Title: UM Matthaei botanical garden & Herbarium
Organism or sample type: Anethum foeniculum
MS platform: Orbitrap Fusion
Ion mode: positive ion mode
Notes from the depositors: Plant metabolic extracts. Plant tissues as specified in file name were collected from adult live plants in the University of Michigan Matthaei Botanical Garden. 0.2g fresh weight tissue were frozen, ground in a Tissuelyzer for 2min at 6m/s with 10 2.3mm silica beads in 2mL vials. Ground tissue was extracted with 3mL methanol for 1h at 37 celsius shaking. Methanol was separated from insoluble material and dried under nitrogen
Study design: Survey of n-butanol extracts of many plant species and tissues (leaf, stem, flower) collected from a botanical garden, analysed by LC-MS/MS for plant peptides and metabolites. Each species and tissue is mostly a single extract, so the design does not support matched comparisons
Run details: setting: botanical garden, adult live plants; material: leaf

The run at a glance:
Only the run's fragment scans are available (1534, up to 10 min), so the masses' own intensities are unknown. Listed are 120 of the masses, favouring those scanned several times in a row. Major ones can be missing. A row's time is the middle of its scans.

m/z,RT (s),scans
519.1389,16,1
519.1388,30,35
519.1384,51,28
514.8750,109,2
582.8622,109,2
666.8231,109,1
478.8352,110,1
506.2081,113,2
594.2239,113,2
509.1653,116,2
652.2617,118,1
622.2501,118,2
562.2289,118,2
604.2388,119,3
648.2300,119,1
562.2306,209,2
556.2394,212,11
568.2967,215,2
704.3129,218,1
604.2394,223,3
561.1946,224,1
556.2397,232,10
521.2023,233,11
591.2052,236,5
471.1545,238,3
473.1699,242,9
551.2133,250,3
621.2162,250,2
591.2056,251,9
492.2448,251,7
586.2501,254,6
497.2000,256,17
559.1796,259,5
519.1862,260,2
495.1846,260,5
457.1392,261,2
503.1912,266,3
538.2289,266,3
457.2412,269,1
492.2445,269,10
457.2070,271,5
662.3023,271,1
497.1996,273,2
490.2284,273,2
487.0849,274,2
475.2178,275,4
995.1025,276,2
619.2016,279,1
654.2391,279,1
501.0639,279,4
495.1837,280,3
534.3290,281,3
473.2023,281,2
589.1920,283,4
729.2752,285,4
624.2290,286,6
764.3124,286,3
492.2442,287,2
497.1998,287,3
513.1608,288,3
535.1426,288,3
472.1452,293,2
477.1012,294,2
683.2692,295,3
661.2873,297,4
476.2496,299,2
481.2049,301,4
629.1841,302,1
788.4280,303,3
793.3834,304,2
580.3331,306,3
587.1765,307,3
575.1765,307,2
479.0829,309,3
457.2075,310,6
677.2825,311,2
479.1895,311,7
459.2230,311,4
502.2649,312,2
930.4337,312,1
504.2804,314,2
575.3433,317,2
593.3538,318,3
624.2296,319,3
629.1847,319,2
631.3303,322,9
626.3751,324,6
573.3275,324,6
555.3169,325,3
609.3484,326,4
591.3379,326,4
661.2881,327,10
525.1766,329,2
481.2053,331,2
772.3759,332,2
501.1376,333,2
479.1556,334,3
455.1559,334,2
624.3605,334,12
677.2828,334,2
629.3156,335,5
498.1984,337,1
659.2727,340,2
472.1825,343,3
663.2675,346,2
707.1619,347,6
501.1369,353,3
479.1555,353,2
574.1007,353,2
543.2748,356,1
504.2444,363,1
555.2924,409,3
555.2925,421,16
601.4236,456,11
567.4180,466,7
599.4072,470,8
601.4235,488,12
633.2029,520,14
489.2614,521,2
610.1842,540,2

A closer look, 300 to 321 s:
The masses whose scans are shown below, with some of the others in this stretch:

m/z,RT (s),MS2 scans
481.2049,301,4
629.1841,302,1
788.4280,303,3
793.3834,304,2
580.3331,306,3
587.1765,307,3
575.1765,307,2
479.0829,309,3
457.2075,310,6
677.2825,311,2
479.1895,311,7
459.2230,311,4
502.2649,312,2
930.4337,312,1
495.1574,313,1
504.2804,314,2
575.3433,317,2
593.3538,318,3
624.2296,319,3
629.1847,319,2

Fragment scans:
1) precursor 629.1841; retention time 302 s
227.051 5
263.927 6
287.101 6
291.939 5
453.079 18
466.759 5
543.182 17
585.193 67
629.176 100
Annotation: Neutral losses: CO2 to 585.193, C3H2O3 to 543.182.

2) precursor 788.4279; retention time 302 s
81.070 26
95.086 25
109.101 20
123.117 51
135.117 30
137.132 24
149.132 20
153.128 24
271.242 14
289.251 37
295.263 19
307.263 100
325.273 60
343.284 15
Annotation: Fragments with one fitting formula: 153.128 C10H17O+, 149.132 C11H17+, 137.132 C10H17+, 135.117 C10H15+, 123.117 C9H15+, 109.101 C8H13+, 95.086 C7H11+, 81.070 C6H9+.

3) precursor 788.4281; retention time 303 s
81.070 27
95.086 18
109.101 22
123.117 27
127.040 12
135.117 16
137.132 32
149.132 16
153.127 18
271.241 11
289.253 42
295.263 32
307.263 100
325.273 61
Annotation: Fragments with one fitting formula: 149.132 C11H17+, 137.132 C10H17+, 135.117 C10H15+, 127.040 C6H7O3+, 123.117 C9H15+, 109.101 C8H13+, 95.086 C7H11+, 81.070 C6H9+.

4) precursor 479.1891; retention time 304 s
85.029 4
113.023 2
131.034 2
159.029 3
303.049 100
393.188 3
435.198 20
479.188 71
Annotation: Ion C22H32NaO10+, likely [M+Na]+ of C22H32O10; structure open.

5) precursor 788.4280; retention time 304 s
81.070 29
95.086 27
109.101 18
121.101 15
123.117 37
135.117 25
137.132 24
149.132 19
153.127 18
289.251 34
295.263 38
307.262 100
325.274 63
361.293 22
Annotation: Fragments with one fitting formula: 149.132 C11H17+, 137.132 C10H17+, 135.117 C10H15+, 123.117 C9H15+, 121.101 C9H13+, 109.101 C8H13+, 95.086 C7H11+, 81.070 C6H9+.

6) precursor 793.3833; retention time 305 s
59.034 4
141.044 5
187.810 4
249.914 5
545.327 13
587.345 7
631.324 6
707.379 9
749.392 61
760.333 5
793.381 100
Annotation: Neutral losses: CO2 to 749.392. Fragments with one fitting formula: 141.044 C9H5N2+.

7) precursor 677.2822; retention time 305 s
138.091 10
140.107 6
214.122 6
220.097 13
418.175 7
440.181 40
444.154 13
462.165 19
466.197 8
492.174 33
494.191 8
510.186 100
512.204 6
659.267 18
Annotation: Ion C35H41N4O10+, likely [M+H]+ of C35H40N4O10; structure open. A better scan would help confirm this.
Annotated peaks:
  m/z 138.091 C8H12NO+
  m/z 140.107 C8H14NO+
  m/z 214.122 C14H16NO+
  m/z 220.097 C12H14NO3+
  m/z 418.175 C24H24N3O4+
  m/z 440.181 C23H26N3O6+
  m/z 444.154 C25H22N3O5+
  m/z 462.165 C25H24N3O6+
  m/z 466.197 C25H28N3O6+
  m/z 494.191 C26H28N3O7+
  m/z 510.186 C26H28N3O8+
  m/z 512.204 C26H30N3O8+

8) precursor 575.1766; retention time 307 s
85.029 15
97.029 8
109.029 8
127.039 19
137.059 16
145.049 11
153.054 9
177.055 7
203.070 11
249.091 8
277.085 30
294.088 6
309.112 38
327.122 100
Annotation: Ion formula probably C28H31O13+.
Annotated peaks:
  m/z 85.029 C4H5O2+
  m/z 97.029 C5H5O2+
  m/z 109.029 C6H5O2+
  m/z 127.039 C6H7O3+
  m/z 137.059 C8H9O2+
  m/z 145.049 C6H9O4+
  m/z 153.054 C8H9O3+
  m/z 177.055 C10H9O3+
  m/z 203.070 C12H11O3+
  m/z 249.091 C17H13O2+
  m/z 277.085 C18H13O3+
  m/z 309.112 C19H17O4+
  m/z 327.122 C19H19O5+

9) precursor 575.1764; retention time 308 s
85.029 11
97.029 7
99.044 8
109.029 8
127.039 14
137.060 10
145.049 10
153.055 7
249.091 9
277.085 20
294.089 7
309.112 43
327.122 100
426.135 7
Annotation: Ion formula probably C28H31O13+.
Annotated peaks:
  m/z 85.029 C4H5O2+
  m/z 97.029 C5H5O2+
  m/z 99.044 C5H7O2+
  m/z 109.029 C6H5O2+
  m/z 127.039 C6H7O3+
  m/z 137.060 C8H9O2+
  m/z 145.049 C6H9O4+
  m/z 153.055 C8H9O3+
  m/z 249.091 C17H13O2+
  m/z 277.085 C18H13O3+
  m/z 309.112 C19H17O4+
  m/z 327.122 C19H19O5+

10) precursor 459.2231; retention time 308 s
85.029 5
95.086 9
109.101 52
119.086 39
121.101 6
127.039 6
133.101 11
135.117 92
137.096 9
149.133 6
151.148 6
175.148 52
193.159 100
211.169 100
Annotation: Tentatively CC1=CC(=O)CC(C)(C)C1CCC(C)OC1OC(COC(=O)CC(=O)O)C(O)C(O)C1O or a related isomer (C22H34O10, [M+H]+).
Annotated peaks:
  m/z 85.029 C4H5O2+
  m/z 95.086 C7H11+
  m/z 109.101 C8H13+
  m/z 119.086 C9H11+
  m/z 121.101 C9H13+
  m/z 127.039 C6H7O3+
  m/z 133.101 C10H13+
  m/z 135.117 C10H15+
  m/z 137.096 C9H13O+
  m/z 149.133 C11H17+
  m/z 151.148 C11H19+
  m/z 175.148 C13H19+
  m/z 193.159 C13H21O+
  m/z 211.169 C13H23O2+

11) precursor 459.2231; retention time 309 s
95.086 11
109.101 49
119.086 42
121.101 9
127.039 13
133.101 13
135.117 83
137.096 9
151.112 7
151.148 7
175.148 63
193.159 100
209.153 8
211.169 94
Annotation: Tentatively CC1=CC(=O)CC(C)(C)C1CCC(C)OC1OC(COC(=O)CC(=O)O)C(O)C(O)C1O or a related isomer (C22H34O10, [M+H]+). Likely class: Fatty Acyls.
Annotated peaks:
  m/z 95.086 C7H11+
  m/z 109.101 C8H13+
  m/z 119.086 C9H11+
  m/z 121.101 C9H13+
  m/z 127.039 C6H7O3+
  m/z 133.101 C10H13+
  m/z 135.117 C10H15+
  m/z 137.096 C9H13O+
  m/z 151.112 C10H15O+
  m/z 151.148 C11H19+
  m/z 175.148 C13H19+
  m/z 193.159 C13H21O+
  m/z 209.153 C13H21O2+
  m/z 211.169 C13H23O2+

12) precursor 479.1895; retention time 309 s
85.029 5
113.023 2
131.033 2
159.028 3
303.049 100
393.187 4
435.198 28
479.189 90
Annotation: Ion C22H32NaO10+, likely [M+Na]+ of C22H32O10; structure open.

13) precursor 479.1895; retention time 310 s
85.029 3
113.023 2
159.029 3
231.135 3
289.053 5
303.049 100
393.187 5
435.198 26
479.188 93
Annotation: Ion C22H32NaO10+, likely [M+Na]+ of C22H32O10; structure open.

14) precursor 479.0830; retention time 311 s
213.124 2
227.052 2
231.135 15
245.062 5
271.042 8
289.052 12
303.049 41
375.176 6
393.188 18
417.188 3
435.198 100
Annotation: Ion formula probably C21H19O13+. A better scan would help confirm this.

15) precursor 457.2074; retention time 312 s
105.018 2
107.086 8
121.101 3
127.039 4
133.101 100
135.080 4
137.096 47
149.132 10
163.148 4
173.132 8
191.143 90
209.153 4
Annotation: Appears at about the same time as scan 4, and the two masses fit one molecule, C22H32O10, as [M+Na]+ there and [M+H]+ here. The ion is then C22H33O10+.
Annotated peaks:
  m/z 107.086 C8H11+
  m/z 133.101 C10H13+
  m/z 135.080 C9H11O+
  m/z 137.096 C9H13O+
  m/z 149.132 C11H17+
  m/z 173.132 C13H17+
  m/z 191.143 C13H19O+
  m/z 209.153 C13H21O2+

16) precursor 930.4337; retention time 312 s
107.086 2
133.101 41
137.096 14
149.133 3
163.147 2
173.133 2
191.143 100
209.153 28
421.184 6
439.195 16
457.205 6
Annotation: Ion C44H68NO20+, likely [2M+NH4]+ of C22H32O10; structure open. Likely class: Fatty Acyls. This ion alone may not settle the call.
Annotated peaks:
  m/z 133.101 C10H13+
  m/z 137.096 C9H13O+
  m/z 191.143 C13H19O+
  m/z 209.153 C13H21O2+
  m/z 421.184 C22H29O8+
  m/z 439.195 C22H31O9+
  m/z 457.205 C22H33O10+

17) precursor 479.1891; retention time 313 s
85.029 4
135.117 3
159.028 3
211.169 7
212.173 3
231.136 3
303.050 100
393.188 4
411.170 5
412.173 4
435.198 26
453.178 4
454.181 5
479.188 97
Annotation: Ion C22H32NaO10+, likely [M+Na]+ of C22H32O10; structure open.

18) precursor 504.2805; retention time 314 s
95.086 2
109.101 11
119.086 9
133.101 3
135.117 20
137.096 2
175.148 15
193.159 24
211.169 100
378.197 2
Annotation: Ion C24H42NO10+, likely [M+NH4]+ of C24H38O10; structure open. Likely class: Fatty Acyls.
Annotated peaks:
  m/z 109.101 C8H13+
  m/z 119.086 C9H11+
  m/z 135.117 C10H15+
  m/z 175.148 C13H19+
  m/z 193.159 C13H21O+
  m/z 211.169 C13H23O2+

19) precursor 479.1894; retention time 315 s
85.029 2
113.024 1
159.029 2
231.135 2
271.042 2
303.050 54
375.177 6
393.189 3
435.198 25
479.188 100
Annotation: Ion C22H32NaO10+, likely [M+Na]+ of C22H32O10; structure open.

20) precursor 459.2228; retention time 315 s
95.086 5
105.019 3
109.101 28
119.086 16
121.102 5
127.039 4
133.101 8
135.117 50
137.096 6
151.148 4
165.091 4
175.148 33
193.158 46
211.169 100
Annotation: Tentatively CC1=CC(=O)CC(C)(C)C1CCC(C)OC1OC(COC(=O)CC(=O)O)C(O)C(O)C1O or a related isomer (C22H34O10, [M+H]+). Likely class: Fatty Acyls.
Annotated peaks:
  m/z 95.086 C7H11+
  m/z 109.101 C8H13+
  m/z 119.086 C9H11+
  m/z 121.102 C9H13+
  m/z 127.039 C6H7O3+
  m/z 133.101 C10H13+
  m/z 135.117 C10H15+
  m/z 137.096 C9H13O+
  m/z 165.091 C10H13O2+
  m/z 175.148 C13H19+
  m/z 193.158 C13H21O+
  m/z 211.169 C13H23O2+

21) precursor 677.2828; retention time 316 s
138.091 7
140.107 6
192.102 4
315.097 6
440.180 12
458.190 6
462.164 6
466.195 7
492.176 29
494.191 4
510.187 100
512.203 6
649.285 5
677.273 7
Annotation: Ion C35H41N4O10+, likely [M+H]+ of C35H40N4O10; structure open. A better scan would help confirm this.
Annotated peaks:
  m/z 138.091 C8H12NO+
  m/z 140.107 C8H14NO+
  m/z 192.102 C11H14NO2+
  m/z 315.097 C16H15N2O5+
  m/z 440.180 C23H26N3O6+
  m/z 492.176 C26H26N3O7+
  m/z 494.191 C26H28N3O7+
  m/z 510.187 C26H28N3O8+
  m/z 512.203 C26H30N3O8+
  m/z 649.285 C34H41N4O9+ (CO lost)

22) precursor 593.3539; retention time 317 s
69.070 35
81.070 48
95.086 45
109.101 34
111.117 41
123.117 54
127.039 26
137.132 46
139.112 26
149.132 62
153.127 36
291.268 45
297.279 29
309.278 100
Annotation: Ion formula probably C29H53O12+.
Annotated peaks:
  m/z 69.070 C5H9+
  m/z 81.070 C6H9+
  m/z 95.086 C7H11+
  m/z 109.101 C8H13+
  m/z 111.117 C8H15+
  m/z 123.117 C9H15+
  m/z 127.039 C6H7O3+
  m/z 137.132 C10H17+
  m/z 139.112 C9H15O+
  m/z 149.132 C11H17+
  m/z 153.127 C10H17O+
  m/z 291.268 C20H35O+
  m/z 297.279 C19H37O2+
  m/z 309.278 C20H37O2+

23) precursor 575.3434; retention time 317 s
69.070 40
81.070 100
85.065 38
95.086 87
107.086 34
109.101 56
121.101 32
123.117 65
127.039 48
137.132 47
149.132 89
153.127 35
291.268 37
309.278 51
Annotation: Ion C29H51O11+, likely [M+H]+ of C29H50O11; structure open.
Annotated peaks:
  m/z 69.070 C5H9+
  m/z 81.070 C6H9+
  m/z 85.065 C5H9O+
  m/z 95.086 C7H11+
  m/z 107.086 C8H11+
  m/z 109.101 C8H13+
  m/z 121.101 C9H13+
  m/z 123.117 C9H15+
  m/z 127.039 C6H7O3+
  m/z 137.132 C10H17+
  m/z 149.132 C11H17+
  m/z 153.127 C10H17O+
  m/z 291.268 C20H35O+
  m/z 309.278 C20H37O2+

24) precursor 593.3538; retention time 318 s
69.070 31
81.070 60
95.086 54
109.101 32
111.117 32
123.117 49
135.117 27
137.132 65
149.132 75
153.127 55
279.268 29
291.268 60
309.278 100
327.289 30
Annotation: Ion formula probably C29H53O12+.
Annotated peaks:
  m/z 69.070 C5H9+
  m/z 81.070 C6H9+
  m/z 95.086 C7H11+
  m/z 109.101 C8H13+
  m/z 111.117 C8H15+
  m/z 123.117 C9H15+
  m/z 135.117 C10H15+
  m/z 137.132 C10H17+
  m/z 149.132 C11H17+
  m/z 153.127 C10H17O+
  m/z 279.268 C19H35O+
  m/z 291.268 C20H35O+
  m/z 309.278 C20H37O2+
  m/z 327.289 C20H39O3+

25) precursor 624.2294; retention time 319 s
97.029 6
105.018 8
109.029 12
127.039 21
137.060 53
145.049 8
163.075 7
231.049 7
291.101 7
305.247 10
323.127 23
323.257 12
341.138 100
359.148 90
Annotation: Ion C29H38NO14+, likely [M+NH4]+ of C29H34O14; structure open.
Annotated peaks:
  m/z 97.029 C5H5O2+
  m/z 105.018 C3H5O4+
  m/z 109.029 C6H5O2+
  m/z 127.039 C6H7O3+
  m/z 137.060 C8H9O2+
  m/z 145.049 C6H9O4+
  m/z 163.075 C10H11O2+
  m/z 231.049 C9H11O7+
  m/z 291.101 C19H15O3+
  m/z 305.247 C20H33O2+
  m/z 323.127 C20H19O4+
  m/z 341.138 C20H21O5+
  m/z 359.148 C20H23O6+

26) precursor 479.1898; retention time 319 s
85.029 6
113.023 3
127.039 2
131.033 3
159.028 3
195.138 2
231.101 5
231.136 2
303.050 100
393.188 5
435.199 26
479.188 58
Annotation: Ion C22H32NaO10+, likely [M+Na]+ of C22H32O10; structure open.

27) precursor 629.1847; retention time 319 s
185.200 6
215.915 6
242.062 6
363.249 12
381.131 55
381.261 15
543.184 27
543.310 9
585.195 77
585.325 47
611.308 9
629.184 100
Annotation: Elutes with scan 25, and the two masses fit one molecule, C29H34O14, as [M+NH4]+ there and [M+Na]+ here. The ion is then C29H34NaO14+.
Annotated peaks:
  m/z 381.131 C20H22NaO6+
  m/z 543.184 C26H32NaO11+ (C3H2O3 lost)
  m/z 585.195 C28H34NaO12+ (CO2 lost)
  m/z 629.184 C29H34NaO14+ (precursor)

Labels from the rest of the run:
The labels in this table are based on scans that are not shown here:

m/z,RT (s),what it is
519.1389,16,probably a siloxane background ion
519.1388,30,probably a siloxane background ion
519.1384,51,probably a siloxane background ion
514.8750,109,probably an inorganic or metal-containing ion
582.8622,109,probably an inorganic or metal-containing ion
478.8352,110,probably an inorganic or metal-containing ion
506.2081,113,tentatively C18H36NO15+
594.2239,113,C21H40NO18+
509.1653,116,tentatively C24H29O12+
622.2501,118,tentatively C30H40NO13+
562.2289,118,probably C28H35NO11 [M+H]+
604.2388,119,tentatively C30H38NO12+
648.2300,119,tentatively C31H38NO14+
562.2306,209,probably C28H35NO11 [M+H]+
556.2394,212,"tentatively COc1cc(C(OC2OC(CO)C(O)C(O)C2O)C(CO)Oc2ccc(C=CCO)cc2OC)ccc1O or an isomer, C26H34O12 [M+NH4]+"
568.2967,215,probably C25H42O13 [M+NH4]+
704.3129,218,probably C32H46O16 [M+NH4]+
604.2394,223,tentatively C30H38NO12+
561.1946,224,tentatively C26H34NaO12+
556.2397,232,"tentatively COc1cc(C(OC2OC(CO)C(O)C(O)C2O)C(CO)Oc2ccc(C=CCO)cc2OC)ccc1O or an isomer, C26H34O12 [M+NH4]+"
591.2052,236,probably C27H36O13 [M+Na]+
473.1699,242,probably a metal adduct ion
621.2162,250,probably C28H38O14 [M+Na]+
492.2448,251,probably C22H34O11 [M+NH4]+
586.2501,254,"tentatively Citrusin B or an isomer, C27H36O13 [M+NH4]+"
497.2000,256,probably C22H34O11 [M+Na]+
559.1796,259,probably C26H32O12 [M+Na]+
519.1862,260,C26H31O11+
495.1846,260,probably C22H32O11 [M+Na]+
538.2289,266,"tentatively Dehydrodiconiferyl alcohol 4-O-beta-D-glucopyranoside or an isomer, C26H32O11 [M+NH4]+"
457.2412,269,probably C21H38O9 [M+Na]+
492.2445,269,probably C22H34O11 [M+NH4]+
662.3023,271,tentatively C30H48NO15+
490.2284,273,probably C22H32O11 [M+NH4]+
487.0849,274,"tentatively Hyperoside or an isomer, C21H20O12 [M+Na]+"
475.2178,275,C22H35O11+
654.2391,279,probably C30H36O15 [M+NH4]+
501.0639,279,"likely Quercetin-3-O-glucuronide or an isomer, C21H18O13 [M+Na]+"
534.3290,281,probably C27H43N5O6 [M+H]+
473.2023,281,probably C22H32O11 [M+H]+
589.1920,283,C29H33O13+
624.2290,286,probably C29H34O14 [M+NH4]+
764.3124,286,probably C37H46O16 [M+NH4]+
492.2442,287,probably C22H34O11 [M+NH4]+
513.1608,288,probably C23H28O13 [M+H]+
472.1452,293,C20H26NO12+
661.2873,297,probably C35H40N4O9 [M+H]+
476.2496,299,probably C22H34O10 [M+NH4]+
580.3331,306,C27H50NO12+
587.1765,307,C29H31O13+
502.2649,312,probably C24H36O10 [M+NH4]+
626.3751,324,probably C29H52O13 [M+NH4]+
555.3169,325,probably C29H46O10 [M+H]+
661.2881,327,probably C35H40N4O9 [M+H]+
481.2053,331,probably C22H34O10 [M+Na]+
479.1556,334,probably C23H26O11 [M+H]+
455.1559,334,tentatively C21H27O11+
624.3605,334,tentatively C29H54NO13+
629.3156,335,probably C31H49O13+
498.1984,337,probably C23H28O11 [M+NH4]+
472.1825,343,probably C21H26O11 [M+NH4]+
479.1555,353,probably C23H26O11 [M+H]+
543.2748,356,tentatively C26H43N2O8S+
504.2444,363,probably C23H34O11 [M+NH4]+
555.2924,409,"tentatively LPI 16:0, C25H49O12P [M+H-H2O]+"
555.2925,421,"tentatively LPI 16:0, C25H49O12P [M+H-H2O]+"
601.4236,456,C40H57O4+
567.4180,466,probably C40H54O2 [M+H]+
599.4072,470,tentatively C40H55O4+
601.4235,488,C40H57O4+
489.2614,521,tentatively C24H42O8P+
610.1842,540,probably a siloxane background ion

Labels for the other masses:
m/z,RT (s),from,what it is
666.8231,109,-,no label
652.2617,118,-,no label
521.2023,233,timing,probably [M+H-H2O]+ of the molecule that gives 556.2397 (C26H34O12)
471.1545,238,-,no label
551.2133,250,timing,probably [M+H-H2O]+ of the molecule that gives 586.2501 (tentatively Citrusin B or an isomer)
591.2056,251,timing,probably [M+Na]+ of the molecule that gives 586.2501 (tentatively Citrusin B or an isomer)
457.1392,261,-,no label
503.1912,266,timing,probably [M+H-H2O]+ of the molecule that gives 538.2289 (C26H32O11)
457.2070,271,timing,probably [M+H-H2O]+ of the molecule that gives 492.2445 (C22H34O11)
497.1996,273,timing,probably [M+Na]+ of the molecule that gives 492.2445 (C22H34O11)
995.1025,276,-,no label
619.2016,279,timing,probably [M+H-H2O]+ of the molecule that gives 654.2391 (C30H36O15)
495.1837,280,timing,probably [M+Na]+ of the molecule that gives 473.2023 (C22H32O11)
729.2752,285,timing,probably [M+H-H2O]+ of the molecule that gives 764.3124 (C37H46O16)
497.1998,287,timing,probably [M+Na]+ of the molecule that gives 492.2442 (C22H34O11)
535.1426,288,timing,probably [M+Na]+ of the molecule that gives 513.1608 (C23H28O13)
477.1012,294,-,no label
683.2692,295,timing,probably [M+Na]+ of the molecule that gives 661.2873 (C35H40N4O9)
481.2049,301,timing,probably [M+Na]+ of the molecule that gives 476.2496 (C22H34O10)
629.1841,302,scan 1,no label
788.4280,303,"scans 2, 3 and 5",no label
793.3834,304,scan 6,no label
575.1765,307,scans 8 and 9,tentatively C28H31O13+
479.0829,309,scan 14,tentatively C21H19O13+
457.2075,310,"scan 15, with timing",probably [M+H]+ of the molecule that gives 479.1895 (C22H32O10)
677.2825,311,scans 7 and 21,probably C35H40N4O10 [M+H]+
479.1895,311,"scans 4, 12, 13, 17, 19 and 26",probably C22H32O10 [M+Na]+
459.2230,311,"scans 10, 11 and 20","tentatively CC1=CC(=O)CC(C)(C)C1CCC(C)OC1OC(COC(=O)CC(=O)O)C(O)C(O)C1O or an isomer, C22H34O10 [M+H]+"
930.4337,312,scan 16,probably C22H32O10 [2M+NH4]+
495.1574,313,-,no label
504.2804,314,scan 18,probably C24H38O10 [M+NH4]+
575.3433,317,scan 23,probably C29H50O11 [M+H]+
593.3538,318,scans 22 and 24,tentatively C29H53O12+
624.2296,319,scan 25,probably C29H34O14 [M+NH4]+
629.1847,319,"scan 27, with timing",probably [M+Na]+ of the molecule that gives 624.2296 (C29H34O14)
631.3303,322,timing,probably [M+Na]+ of the molecule that gives 626.3751 (C29H52O13)
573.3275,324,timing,probably [M+H-2H2O]+ of the molecule that gives 626.3751 (C29H52O13)
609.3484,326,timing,probably [M+H]+ of the molecule that gives 626.3751 (C29H52O13)
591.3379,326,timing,probably [M+H-H2O]+ of the molecule that gives 626.3751 (C29H52O13)
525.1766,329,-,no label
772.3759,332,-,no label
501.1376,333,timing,probably [M+Na]+ of the molecule that gives 479.1556 (C23H26O11)
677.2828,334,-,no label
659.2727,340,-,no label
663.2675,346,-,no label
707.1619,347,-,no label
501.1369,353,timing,probably [M+Na]+ of the molecule that gives 479.1555 (C23H26O11)
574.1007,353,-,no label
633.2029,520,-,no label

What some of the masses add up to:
- At 232 s, 2 masses probably come from one molecule, tentatively COc1cc(C(OC2OC(CO)C(O)C(O)C2O)C(CO)Oc2ccc(C=CCO)cc2OC)ccc1O or an isomer (C26H34O12): 556.2397 [M+NH4]+ and 521.2023 [M+H-H2O]+.
- At 254 s, 3 masses probably come from one molecule, tentatively Citrusin B or an isomer (C27H36O13): 586.2501 [M+NH4]+, 591.2056 [M+Na]+ and 551.2133 [M+H-H2O]+.
- At 266 s, 2 masses probably come from one molecule, tentatively Dehydrodiconiferyl alcohol 4-O-beta-D-glucopyranoside or an isomer (C26H32O11): 538.2289 [M+NH4]+ and 503.1912 [M+H-H2O]+.
- At 269 s, 3 masses probably come from one molecule, C22H34O11: 492.2445 [M+NH4]+, 497.1996 [M+Na]+ and 457.2070 [M+H-H2O]+.
- At 279 s, 2 masses probably come from one molecule, C30H36O15: 654.2391 [M+NH4]+ and 619.2016 [M+H-H2O]+.
- At 281 s, 2 masses probably come from one molecule, C22H32O11: 473.2023 [M+H]+ and 495.1837 [M+Na]+.
- At 286 s, 2 masses probably come from one molecule, C37H46O16: 764.3124 [M+NH4]+ and 729.2752 [M+H-H2O]+.
- At 287 s, 2 masses probably come from one molecule, C22H34O11: 492.2442 [M+NH4]+ and 497.1998 [M+Na]+.
- At 288 s, 2 masses probably come from one molecule, C23H28O13: 513.1608 [M+H]+ and 535.1426 [M+Na]+.
- At 297 s, 2 masses probably come from one molecule, C35H40N4O9: 661.2873 [M+H]+ and 683.2692 [M+Na]+.
- At 299 s, 2 masses probably come from one molecule, C22H34O10: 476.2496 [M+NH4]+ and 481.2049 [M+Na]+.
- At 311 s, 2 masses probably come from one molecule, C22H32O10: 479.1895 [M+Na]+ and 457.2075 [M+H]+.
- At 319 s, 2 masses probably come from one molecule, C29H34O14: 624.2296 [M+NH4]+ and 629.1847 [M+Na]+.
- At 324 s, 5 masses probably come from one molecule, C29H52O13: 626.3751 [M+NH4]+, 609.3484 [M+H]+, 631.3303 [M+Na]+, 591.3379 [M+H-H2O]+ and 573.3275 [M+H-2H2O]+.
- At 334 s, 2 masses probably come from one molecule, C23H26O11: 479.1556 [M+H]+ and 501.1376 [M+Na]+.
- At 353 s, 2 masses probably come from one molecule, C23H26O11: 479.1555 [M+H]+ and 501.1369 [M+Na]+.